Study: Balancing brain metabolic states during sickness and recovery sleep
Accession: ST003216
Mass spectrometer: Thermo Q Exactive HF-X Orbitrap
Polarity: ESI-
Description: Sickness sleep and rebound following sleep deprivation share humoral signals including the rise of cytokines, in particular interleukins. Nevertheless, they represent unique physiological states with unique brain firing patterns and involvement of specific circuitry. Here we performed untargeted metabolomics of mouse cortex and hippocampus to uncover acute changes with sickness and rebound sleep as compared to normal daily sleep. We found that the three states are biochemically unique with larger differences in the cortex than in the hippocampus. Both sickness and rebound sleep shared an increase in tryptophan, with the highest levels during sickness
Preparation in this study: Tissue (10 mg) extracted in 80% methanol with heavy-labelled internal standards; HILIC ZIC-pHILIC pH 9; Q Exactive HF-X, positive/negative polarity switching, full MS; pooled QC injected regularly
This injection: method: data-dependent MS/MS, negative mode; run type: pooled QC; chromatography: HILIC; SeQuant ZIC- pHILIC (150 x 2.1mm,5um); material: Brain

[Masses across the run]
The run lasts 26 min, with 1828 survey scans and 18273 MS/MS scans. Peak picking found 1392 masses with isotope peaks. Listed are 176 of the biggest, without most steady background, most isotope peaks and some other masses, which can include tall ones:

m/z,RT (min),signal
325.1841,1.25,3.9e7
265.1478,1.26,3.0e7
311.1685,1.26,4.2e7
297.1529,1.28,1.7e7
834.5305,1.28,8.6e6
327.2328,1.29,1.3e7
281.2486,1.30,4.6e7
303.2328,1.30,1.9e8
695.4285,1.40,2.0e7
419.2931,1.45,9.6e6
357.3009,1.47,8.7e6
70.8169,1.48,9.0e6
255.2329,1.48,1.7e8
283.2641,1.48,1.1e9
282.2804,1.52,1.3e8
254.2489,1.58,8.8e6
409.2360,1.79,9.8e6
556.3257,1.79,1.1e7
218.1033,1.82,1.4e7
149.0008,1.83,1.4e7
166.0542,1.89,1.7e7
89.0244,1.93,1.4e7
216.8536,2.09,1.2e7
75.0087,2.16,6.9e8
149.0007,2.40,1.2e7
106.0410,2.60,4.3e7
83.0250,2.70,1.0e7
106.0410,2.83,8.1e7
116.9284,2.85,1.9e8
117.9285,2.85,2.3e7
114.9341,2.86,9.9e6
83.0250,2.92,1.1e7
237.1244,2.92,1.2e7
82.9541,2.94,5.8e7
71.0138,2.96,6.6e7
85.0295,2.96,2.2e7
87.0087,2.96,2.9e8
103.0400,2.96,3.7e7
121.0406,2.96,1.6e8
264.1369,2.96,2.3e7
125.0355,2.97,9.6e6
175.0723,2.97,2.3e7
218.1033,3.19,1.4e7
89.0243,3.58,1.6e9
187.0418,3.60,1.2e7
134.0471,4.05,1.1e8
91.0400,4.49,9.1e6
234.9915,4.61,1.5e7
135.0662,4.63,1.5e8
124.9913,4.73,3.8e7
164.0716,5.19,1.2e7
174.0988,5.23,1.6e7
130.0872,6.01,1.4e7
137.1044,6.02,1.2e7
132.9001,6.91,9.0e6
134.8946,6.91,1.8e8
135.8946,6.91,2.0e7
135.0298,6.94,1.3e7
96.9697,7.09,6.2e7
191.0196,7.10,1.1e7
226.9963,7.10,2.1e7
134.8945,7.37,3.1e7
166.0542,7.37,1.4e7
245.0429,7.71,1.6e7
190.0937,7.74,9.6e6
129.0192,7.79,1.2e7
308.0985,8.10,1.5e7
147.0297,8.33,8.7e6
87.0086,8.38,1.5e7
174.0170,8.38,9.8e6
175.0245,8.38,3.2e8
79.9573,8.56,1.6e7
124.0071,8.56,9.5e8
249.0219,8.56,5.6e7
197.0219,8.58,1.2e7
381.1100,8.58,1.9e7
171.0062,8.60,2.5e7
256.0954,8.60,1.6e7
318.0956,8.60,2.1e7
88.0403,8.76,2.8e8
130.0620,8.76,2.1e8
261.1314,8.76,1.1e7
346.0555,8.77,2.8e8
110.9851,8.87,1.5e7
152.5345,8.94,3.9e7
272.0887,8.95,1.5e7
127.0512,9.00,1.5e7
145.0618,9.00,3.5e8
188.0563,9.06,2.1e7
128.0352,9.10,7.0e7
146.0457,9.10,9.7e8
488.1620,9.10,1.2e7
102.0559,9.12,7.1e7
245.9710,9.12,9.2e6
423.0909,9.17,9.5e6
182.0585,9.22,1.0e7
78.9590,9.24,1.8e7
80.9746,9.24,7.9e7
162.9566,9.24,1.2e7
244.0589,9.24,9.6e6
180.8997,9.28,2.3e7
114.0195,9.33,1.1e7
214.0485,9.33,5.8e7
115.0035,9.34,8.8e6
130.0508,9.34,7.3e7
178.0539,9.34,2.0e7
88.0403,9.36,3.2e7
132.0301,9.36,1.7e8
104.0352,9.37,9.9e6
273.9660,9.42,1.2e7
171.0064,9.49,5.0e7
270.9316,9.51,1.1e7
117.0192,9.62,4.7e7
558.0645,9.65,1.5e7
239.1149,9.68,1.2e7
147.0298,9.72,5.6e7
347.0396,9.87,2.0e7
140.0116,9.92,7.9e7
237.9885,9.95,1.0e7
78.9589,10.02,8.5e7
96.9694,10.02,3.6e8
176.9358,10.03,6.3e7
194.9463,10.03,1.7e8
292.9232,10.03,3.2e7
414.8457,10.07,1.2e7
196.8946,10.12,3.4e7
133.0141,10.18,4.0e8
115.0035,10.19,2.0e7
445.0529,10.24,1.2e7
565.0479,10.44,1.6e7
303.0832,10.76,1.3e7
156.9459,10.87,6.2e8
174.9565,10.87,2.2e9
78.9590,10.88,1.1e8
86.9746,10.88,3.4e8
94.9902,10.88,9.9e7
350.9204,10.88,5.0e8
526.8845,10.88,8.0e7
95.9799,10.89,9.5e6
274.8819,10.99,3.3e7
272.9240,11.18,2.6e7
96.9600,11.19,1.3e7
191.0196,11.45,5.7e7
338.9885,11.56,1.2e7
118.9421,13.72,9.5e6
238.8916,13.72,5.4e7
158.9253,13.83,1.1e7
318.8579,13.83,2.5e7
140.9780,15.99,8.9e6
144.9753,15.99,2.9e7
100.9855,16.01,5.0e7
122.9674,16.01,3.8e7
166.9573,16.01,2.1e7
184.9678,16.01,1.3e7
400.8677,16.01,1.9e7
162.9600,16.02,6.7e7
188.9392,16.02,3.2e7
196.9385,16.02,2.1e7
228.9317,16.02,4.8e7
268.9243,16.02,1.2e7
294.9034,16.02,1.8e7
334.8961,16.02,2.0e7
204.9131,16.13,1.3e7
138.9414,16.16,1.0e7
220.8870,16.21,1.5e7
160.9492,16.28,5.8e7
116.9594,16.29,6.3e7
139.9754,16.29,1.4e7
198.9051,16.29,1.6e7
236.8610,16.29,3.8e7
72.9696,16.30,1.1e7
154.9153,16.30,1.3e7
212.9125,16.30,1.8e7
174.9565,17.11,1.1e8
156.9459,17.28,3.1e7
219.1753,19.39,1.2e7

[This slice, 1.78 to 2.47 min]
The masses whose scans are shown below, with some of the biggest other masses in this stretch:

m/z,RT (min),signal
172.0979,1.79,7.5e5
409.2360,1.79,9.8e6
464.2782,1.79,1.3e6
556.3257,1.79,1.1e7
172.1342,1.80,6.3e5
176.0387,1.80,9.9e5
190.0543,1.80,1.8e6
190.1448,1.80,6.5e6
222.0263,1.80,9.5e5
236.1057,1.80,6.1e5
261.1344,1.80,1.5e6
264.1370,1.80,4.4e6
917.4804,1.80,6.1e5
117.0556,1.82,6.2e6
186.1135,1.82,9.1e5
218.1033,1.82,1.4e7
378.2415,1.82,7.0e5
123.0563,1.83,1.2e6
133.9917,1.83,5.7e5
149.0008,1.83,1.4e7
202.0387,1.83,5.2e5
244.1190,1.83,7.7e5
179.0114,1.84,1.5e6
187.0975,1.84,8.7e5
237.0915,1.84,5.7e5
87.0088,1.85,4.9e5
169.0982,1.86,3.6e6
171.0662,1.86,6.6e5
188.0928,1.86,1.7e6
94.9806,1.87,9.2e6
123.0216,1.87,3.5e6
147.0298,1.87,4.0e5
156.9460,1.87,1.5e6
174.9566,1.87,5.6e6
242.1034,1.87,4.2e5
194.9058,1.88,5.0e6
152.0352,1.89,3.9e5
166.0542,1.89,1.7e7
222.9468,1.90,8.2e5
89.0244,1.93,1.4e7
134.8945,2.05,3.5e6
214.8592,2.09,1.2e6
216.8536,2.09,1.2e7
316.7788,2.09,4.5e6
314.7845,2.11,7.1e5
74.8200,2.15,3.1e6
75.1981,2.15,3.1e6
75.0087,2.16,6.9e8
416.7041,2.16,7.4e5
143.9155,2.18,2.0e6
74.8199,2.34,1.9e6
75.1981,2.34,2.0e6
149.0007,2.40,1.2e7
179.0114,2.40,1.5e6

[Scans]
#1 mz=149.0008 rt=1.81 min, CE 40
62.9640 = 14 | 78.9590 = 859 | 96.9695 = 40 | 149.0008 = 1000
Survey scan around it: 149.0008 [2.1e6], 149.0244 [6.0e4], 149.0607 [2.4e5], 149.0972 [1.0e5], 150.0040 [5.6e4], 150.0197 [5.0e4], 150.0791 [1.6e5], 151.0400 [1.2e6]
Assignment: Best ion formula, uncertain: C4H6O4P-.
Chance of each structure for C4H7O4P [M-H]-: cyclobuten-1-yl dihydrogen phosphate, O=P(O)(O)OC1=CCC1, p=0.21 | buta-1,3-dien-2-yl dihydrogen phosphate, C=CC(=C)OP(=O)(O)O, p=0.11 | O=P1(O)OCC=CCO1, p=0.04 | but-2-ynyl dihydrogen phosphate, CC#CCOP(=O)(O)O (in silico), p=0.03 | not listed, p=0.61
Peaks: 78.9590 O3P- (C4H6O lost) | 96.9695 H2O4P- (C4H4 lost) | 149.0008 C4H6O4P- precursor

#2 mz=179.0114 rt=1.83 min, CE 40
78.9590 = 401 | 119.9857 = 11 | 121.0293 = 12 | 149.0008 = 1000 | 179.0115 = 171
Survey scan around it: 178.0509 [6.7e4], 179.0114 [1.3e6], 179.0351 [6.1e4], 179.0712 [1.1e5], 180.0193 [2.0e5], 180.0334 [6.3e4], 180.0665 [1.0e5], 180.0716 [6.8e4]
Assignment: Ion C5H8O5P-, likely [M-H]- of C5H9O5P; structure open.
Chance of each structure for C5H9O5P [M-H]-: O=P12OCC(CO)(CO1)CO2, p=0.28 | phosphono 3-methylbut-2-enoate, CC(C)=CC(=O)OP(=O)(O)O, p=0.10 | [hydroxy(prop-2-enoxy)phosphoryl] acetate, C=CCOP(=O)(O)OC(C)=O, p=0.07 | CC1CCOP(=O)(O)OC1=O, p=0.03 | not listed, p=0.52
Peaks: 78.9590 O3P- (C5H8O2 lost) | 149.0008 C4H6O4P- (CH2O lost) | 179.0115 C5H8O5P- precursor

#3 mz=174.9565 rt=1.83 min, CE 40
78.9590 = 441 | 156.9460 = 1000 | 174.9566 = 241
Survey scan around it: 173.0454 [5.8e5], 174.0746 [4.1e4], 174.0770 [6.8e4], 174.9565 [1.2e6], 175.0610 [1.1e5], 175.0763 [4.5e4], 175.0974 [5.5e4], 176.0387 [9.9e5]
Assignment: [M-H]- of CH6O6P2, probably Medronic acid, O=P(O)(O)CP(=O)(O)O.
Chance of each structure for CH6O6P2 [M-H]-: Medronic acid, O=P(O)(O)CP(=O)(O)O, p=0.81 | not listed, p=0.19
Peaks: 78.9590 O3P- metaphosphate | 156.9460 CH3O5P2- (H2O lost) | 174.9566 CH5O6P2- precursor

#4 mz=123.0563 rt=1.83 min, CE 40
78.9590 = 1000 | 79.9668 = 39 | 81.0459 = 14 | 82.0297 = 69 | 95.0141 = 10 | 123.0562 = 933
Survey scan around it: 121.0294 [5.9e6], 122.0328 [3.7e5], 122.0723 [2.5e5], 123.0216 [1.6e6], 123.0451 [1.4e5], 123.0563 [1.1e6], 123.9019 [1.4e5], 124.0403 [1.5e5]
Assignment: Best ion formula, uncertain: C6H7N2O-. This scan alone may not settle the call. The spectrum may be mixed.

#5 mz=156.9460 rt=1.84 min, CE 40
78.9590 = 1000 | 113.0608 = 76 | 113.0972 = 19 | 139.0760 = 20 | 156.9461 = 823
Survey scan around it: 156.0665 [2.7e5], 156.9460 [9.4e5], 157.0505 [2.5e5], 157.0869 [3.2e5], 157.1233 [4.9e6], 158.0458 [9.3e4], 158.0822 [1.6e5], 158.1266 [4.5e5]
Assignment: Elutes with scan 3, and the two masses fit one molecule, CH6O6P2, as [M-H]- there and [M-H-H2O]- here. So this ion is probably CH3O5P2-.

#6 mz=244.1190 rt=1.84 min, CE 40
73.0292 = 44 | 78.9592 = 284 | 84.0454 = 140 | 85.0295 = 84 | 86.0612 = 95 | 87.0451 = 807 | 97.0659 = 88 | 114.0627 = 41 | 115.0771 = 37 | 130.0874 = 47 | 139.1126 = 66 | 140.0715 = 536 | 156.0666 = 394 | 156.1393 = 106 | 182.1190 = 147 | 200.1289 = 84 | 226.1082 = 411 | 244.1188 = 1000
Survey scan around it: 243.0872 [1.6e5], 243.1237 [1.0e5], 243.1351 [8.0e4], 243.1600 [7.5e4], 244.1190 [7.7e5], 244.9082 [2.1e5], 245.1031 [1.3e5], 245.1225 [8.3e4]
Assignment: Ion formula C11H18NO5-; adduct and structure open.
Peaks: 73.0292 C3H5O2- (C8H13NO3 lost) | 84.0454 C4H6NO- (C7H12O4 lost) | 85.0295 C4H5O2- (C7H13NO3 lost) | 86.0612 C4H8NO- (C7H10O4 lost) | 87.0451 C4H7O2- (C7H11NO3 lost) | 97.0659 C6H9O- (C5H9NO4 lost) | 115.0771 C6H11O2- (C5H7NO3 lost) | 130.0874 C6H12NO2- (C5H6O3 lost) | 139.1126 C9H15O- (C2H3NO4 lost) | 140.0715 C7H10NO2- (C4H8O3 lost) | 156.0666 C7H10NO3- (C4H8O2 lost) | 156.1393 C9H18NO- (C2O4 lost) | 182.1190 C10H16NO2- (CH2O3 lost) | 200.1289 C10H18NO3- (CO2 lost) | 226.1082 C11H16NO4- (H2O lost) | 244.1188 C11H18NO5- precursor

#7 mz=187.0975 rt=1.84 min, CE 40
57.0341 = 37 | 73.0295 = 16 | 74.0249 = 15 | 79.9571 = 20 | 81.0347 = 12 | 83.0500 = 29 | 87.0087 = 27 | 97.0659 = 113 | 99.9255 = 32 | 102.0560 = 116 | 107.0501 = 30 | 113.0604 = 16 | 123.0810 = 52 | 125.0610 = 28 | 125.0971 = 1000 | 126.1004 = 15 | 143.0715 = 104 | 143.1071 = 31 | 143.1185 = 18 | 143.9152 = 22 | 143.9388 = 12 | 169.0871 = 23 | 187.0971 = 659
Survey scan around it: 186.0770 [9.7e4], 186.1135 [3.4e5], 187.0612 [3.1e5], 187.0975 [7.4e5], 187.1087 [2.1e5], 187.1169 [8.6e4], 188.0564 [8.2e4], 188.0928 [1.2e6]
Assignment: Formula C9H16O4, ion [M-H]-. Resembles Azelaic acid (O=C(O)CCCCCCCC(=O)O) but not peak for peak; possibly an isomer.
Peaks: 57.0341 C3H5O- (C6H10O3 lost) | 97.0659 C6H9O- (C3H6O3 lost) | 123.0810 C8H11O- (CH2O2 + H2O lost) | 125.0971 C8H13O- (CH2O3 lost) | 143.1071 C8H15O2- (CO2 lost) | 187.0971 C9H15O4- precursor

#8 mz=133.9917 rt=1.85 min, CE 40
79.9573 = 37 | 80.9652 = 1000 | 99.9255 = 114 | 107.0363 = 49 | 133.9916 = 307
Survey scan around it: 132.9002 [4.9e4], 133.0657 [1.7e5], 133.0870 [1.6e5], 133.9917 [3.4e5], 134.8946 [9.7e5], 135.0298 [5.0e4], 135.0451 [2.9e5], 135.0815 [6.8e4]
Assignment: [M-H]- of C3H5NO3S, probably 2-cyanoethanesulfonic acid, N#CCCS(=O)(=O)O.
Chance of each structure for C3H5NO3S [M-H]-: 2-cyanoethanesulfonic acid, N#CCCS(=O)(=O)O, p=0.77 | not listed, p=0.23
Peaks: 80.9652 HO3S- (C3H3N lost) | 133.9916 C3H4NO3S- precursor

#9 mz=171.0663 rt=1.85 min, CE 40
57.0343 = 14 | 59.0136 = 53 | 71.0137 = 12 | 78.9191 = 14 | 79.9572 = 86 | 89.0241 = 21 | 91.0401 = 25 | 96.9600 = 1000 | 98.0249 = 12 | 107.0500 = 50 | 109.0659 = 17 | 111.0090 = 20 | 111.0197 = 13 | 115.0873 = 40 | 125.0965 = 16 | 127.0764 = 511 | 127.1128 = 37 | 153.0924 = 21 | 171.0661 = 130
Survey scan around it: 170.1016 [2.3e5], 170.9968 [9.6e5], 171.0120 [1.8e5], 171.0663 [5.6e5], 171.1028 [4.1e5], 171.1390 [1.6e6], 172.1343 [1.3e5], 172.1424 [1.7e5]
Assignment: Ion formula C8H11O4-; adduct and structure open. The spectrum may be mixed.

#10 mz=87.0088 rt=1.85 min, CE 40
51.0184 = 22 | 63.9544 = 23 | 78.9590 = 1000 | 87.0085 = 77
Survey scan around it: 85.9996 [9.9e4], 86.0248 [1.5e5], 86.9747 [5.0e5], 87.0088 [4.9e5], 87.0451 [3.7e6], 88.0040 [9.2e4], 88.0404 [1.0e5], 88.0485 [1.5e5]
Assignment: Best ion formula, uncertain: C3H3O3-. The spectrum may be mixed.

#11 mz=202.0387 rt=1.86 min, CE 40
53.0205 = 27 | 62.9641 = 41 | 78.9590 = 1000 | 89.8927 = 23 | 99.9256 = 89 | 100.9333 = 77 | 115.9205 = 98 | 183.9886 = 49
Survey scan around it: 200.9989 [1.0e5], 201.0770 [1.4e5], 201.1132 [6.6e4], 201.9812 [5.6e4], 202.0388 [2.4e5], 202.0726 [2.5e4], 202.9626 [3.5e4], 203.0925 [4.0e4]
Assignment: Reads as inorganic or metal-containing ion.

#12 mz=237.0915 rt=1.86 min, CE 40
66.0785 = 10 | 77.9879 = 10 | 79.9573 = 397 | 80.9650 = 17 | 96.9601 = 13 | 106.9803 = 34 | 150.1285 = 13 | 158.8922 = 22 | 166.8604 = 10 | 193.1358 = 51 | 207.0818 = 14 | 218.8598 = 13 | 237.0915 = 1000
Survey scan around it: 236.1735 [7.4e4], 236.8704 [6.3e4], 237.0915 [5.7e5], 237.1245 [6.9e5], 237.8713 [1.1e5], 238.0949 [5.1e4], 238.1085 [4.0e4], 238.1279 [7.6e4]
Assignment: [M-H]- of C8H18N2O4S: 4-(2-Hydroxyethyl)-1-piperazineethanesulfonic acid, O=S(=O)(O)CCN1CCN(CCO)CC1.
Chance of each structure for C8H18N2O4S [M-H]-: 4-(2-Hydroxyethyl)-1-piperazineethanesulfonic acid, O=S(=O)(O)CCN1CCN(CCO)CC1, p=0.91 | not listed, p=0.09
Peaks: 80.9650 HO3S- (C8H16N2O lost) | 106.9803 C2H3O3S- (C6H14N2O lost) | 237.0915 C8H17N2O4S- precursor

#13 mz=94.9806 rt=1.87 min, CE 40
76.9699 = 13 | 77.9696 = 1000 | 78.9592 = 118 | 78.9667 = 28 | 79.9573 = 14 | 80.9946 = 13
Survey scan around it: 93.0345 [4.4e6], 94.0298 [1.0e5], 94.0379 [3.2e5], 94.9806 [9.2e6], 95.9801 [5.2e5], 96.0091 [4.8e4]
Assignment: Best ion formula, uncertain: CH3O3S-. The call may need more than this one scan. Much of the strong signal is not assigned to this ion.

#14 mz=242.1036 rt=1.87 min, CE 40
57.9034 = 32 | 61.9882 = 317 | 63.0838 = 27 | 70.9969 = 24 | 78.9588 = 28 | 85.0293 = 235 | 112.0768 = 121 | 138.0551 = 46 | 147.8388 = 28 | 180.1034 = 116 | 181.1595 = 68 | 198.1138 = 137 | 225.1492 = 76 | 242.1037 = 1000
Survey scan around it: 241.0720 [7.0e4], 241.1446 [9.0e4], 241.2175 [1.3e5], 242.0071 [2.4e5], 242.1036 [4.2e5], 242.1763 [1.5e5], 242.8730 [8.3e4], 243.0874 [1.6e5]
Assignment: Best ion formula, uncertain: C11H16NO5-.
Peaks: 85.0293 C4H5O2- (C7H11NO3 lost) | 112.0768 C6H10NO- (C5H6O4 lost) | 138.0551 C7H8NO2- (C4H8O3 lost) | 180.1034 C10H14NO2- (CH2O3 lost) | 198.1138 C10H16NO3- (CO2 lost) | 242.1037 C11H16NO5- precursor

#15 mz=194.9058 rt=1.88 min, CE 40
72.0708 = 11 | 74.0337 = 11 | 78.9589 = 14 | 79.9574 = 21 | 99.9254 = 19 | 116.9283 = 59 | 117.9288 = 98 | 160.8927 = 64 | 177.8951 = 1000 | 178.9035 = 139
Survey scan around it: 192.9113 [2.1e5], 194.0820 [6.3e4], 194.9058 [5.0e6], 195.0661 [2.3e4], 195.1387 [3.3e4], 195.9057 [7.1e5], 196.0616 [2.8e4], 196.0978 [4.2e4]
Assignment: Reads as inorganic or metal-containing ion.

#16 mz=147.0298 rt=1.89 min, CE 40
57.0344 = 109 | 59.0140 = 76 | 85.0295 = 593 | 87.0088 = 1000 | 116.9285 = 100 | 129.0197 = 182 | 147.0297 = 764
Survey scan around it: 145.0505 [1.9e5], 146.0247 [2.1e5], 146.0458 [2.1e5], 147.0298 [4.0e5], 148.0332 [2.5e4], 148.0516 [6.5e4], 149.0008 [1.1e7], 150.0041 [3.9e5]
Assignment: Ion formula C5H7O5-; adduct and structure open.
Peaks: 57.0344 C3H5O- (C2H2O4 lost) | 59.0140 C2H3O2- (C3H4O3 lost) | 85.0295 C4H5O2- (CH2O3 lost) | 87.0088 C3H3O3- (C2H4O2 lost) | 129.0197 C5H5O4- (H2O lost) | 147.0297 C5H7O5- precursor

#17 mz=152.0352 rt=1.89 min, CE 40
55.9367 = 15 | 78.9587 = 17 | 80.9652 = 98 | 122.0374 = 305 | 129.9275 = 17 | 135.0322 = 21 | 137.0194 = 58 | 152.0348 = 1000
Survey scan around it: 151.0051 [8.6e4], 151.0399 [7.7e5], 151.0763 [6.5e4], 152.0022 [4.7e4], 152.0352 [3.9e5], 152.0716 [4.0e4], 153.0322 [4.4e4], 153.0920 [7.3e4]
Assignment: Ion formula C7H6NO3-; adduct and structure open. This scan alone may not settle the call.

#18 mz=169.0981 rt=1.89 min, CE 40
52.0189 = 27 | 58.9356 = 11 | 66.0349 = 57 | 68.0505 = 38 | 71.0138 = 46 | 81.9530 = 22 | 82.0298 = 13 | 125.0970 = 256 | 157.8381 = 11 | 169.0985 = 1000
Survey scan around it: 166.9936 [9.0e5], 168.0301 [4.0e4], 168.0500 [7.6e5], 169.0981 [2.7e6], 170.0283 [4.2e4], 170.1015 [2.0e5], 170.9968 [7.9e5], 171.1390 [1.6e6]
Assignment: Ion formula C8H13N2O2-; adduct and structure open.

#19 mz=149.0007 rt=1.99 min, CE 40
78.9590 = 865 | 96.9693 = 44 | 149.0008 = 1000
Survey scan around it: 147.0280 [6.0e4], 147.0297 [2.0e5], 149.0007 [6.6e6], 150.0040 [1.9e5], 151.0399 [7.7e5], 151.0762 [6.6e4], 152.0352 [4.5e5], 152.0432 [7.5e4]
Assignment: Best ion formula, uncertain: C4H6O4P-.
Chance of each structure for C4H7O4P [M-H]-: cyclobuten-1-yl dihydrogen phosphate, O=P(O)(O)OC1=CCC1, p=0.21 | buta-1,3-dien-2-yl dihydrogen phosphate, C=CC(=C)OP(=O)(O)O, p=0.11 | O=P1(O)OCC=CCO1, p=0.04 | but-2-ynyl dihydrogen phosphate, CC#CCOP(=O)(O)O (in silico), p=0.03 | not listed, p=0.61
Peaks: 78.9590 O3P- (C4H6O lost) | 96.9693 H2O4P- (C4H4 lost) | 149.0008 C4H6O4P- precursor

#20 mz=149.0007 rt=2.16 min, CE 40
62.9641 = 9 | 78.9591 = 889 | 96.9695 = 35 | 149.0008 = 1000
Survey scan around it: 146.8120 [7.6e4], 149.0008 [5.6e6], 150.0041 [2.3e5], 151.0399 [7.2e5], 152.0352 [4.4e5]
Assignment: Best ion formula, uncertain: C4H6O4P-.
Chance of each structure for C4H7O4P [M-H]-: cyclobuten-1-yl dihydrogen phosphate, O=P(O)(O)OC1=CCC1, p=0.21 | buta-1,3-dien-2-yl dihydrogen phosphate, C=CC(=C)OP(=O)(O)O, p=0.11 | O=P1(O)OCC=CCO1, p=0.04 | but-2-ynyl dihydrogen phosphate, CC#CCOP(=O)(O)O (in silico), p=0.03 | not listed, p=0.61
Peaks: 78.9591 O3P- (C4H6O lost) | 149.0008 C4H6O4P- precursor

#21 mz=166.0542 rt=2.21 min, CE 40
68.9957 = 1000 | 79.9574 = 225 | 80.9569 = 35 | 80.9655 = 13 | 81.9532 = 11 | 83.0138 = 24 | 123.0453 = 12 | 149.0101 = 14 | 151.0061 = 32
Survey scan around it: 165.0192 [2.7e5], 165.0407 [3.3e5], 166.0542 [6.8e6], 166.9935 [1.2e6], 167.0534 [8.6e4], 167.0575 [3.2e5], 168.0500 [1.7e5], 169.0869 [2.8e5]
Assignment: Best ion formula, uncertain: C5H12NO3S-. This scan alone may not settle the call. Much of the strong signal is not assigned to this ion.

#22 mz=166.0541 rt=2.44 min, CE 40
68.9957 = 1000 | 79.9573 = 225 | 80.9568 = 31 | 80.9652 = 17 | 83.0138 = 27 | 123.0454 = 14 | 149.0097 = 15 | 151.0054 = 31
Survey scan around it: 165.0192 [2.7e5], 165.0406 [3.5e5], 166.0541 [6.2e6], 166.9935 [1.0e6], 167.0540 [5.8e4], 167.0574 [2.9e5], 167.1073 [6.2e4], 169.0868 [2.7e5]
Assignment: Best ion formula, uncertain: C5H12NO3S-. This scan alone may not settle the call. Much of the strong signal is not assigned to this ion.

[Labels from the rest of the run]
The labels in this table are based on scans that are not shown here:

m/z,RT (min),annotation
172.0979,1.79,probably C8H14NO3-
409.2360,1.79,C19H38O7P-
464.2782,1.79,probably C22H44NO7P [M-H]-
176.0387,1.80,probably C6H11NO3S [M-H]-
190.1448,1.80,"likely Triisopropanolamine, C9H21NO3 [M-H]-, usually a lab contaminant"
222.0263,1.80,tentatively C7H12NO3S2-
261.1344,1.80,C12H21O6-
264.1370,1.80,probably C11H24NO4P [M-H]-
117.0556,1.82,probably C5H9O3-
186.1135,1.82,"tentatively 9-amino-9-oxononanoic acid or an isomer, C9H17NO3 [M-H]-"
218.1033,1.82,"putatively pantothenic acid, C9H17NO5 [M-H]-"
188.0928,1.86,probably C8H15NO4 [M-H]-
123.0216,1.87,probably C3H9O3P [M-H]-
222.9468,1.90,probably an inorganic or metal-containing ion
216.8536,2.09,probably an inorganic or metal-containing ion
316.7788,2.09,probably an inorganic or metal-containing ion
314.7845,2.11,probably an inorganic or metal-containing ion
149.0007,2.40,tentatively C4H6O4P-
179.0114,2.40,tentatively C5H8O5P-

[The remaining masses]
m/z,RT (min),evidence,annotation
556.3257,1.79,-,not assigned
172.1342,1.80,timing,"probably [M-H-H2O]- of the molecule that gives 190.1448 (likely Triisopropanolamine), usually a lab contaminant"
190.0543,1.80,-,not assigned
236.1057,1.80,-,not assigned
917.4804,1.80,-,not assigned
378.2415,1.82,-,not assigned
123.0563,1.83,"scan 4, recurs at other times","tentatively C6H7N2O- (the spectrum may be mixed) (perhaps background, or a peak's tail)"
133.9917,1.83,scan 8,"likely 2-cyanoethanesulfonic acid, C3H5NO3S [M-H]-"
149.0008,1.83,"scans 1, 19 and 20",tentatively C4H6O4P-
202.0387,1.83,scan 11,probably an inorganic or metal-containing ion
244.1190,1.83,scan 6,C11H18NO5-
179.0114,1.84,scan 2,probably C5H9O5P [M-H]-
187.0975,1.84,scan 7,"tentatively Azelaic acid or an isomer, C9H16O4 [M-H]-"
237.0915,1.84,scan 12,"4-(2-Hydroxyethyl)-1-piperazineethanesulfonic acid, C8H18N2O4S [M-H]-, usually a lab contaminant"
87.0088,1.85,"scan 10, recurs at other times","tentatively C3H3O3- (the spectrum may be mixed) (perhaps background, or a peak's tail)"
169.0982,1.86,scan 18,probably C8H13N2O2-
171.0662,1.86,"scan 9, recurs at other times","probably C8H11O4- (the spectrum may be mixed) (perhaps background, or a peak's tail)"
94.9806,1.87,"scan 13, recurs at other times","tentatively CH3O3S- (the spectrum may be mixed) (perhaps background, or a peak's tail)"
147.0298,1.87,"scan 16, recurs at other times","C5H7O5- (perhaps background, or a peak's tail)"
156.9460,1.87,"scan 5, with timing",probably [M-H-H2O]- of the molecule that gives 174.9566 (likely Medronic acid)
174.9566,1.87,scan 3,"likely Medronic acid, CH6O6P2 [M-H]-"
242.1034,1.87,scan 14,tentatively C11H16NO5-
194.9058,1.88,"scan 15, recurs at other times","probably an inorganic or metal-containing ion (perhaps background, or a peak's tail)"
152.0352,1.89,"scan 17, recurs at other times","probably C7H6NO3- (perhaps background, or a peak's tail)"
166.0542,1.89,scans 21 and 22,tentatively C5H12NO3S- (the spectrum may be mixed)
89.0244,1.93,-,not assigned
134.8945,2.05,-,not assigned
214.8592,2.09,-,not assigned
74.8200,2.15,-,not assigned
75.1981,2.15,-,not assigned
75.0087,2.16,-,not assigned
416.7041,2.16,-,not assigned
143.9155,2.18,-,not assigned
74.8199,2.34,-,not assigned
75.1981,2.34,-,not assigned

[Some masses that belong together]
- At 1.80 min, 2 masses probably come from one molecule, likely Triisopropanolamine (C9H21NO3), usually a lab contaminant: 190.1448 [M-H]- and 172.1342 [M-H-H2O]-.
- At 1.87 min, 2 masses probably come from one molecule, likely Medronic acid (CH6O6P2): 174.9566 [M-H]- and 156.9460 [M-H-H2O]-.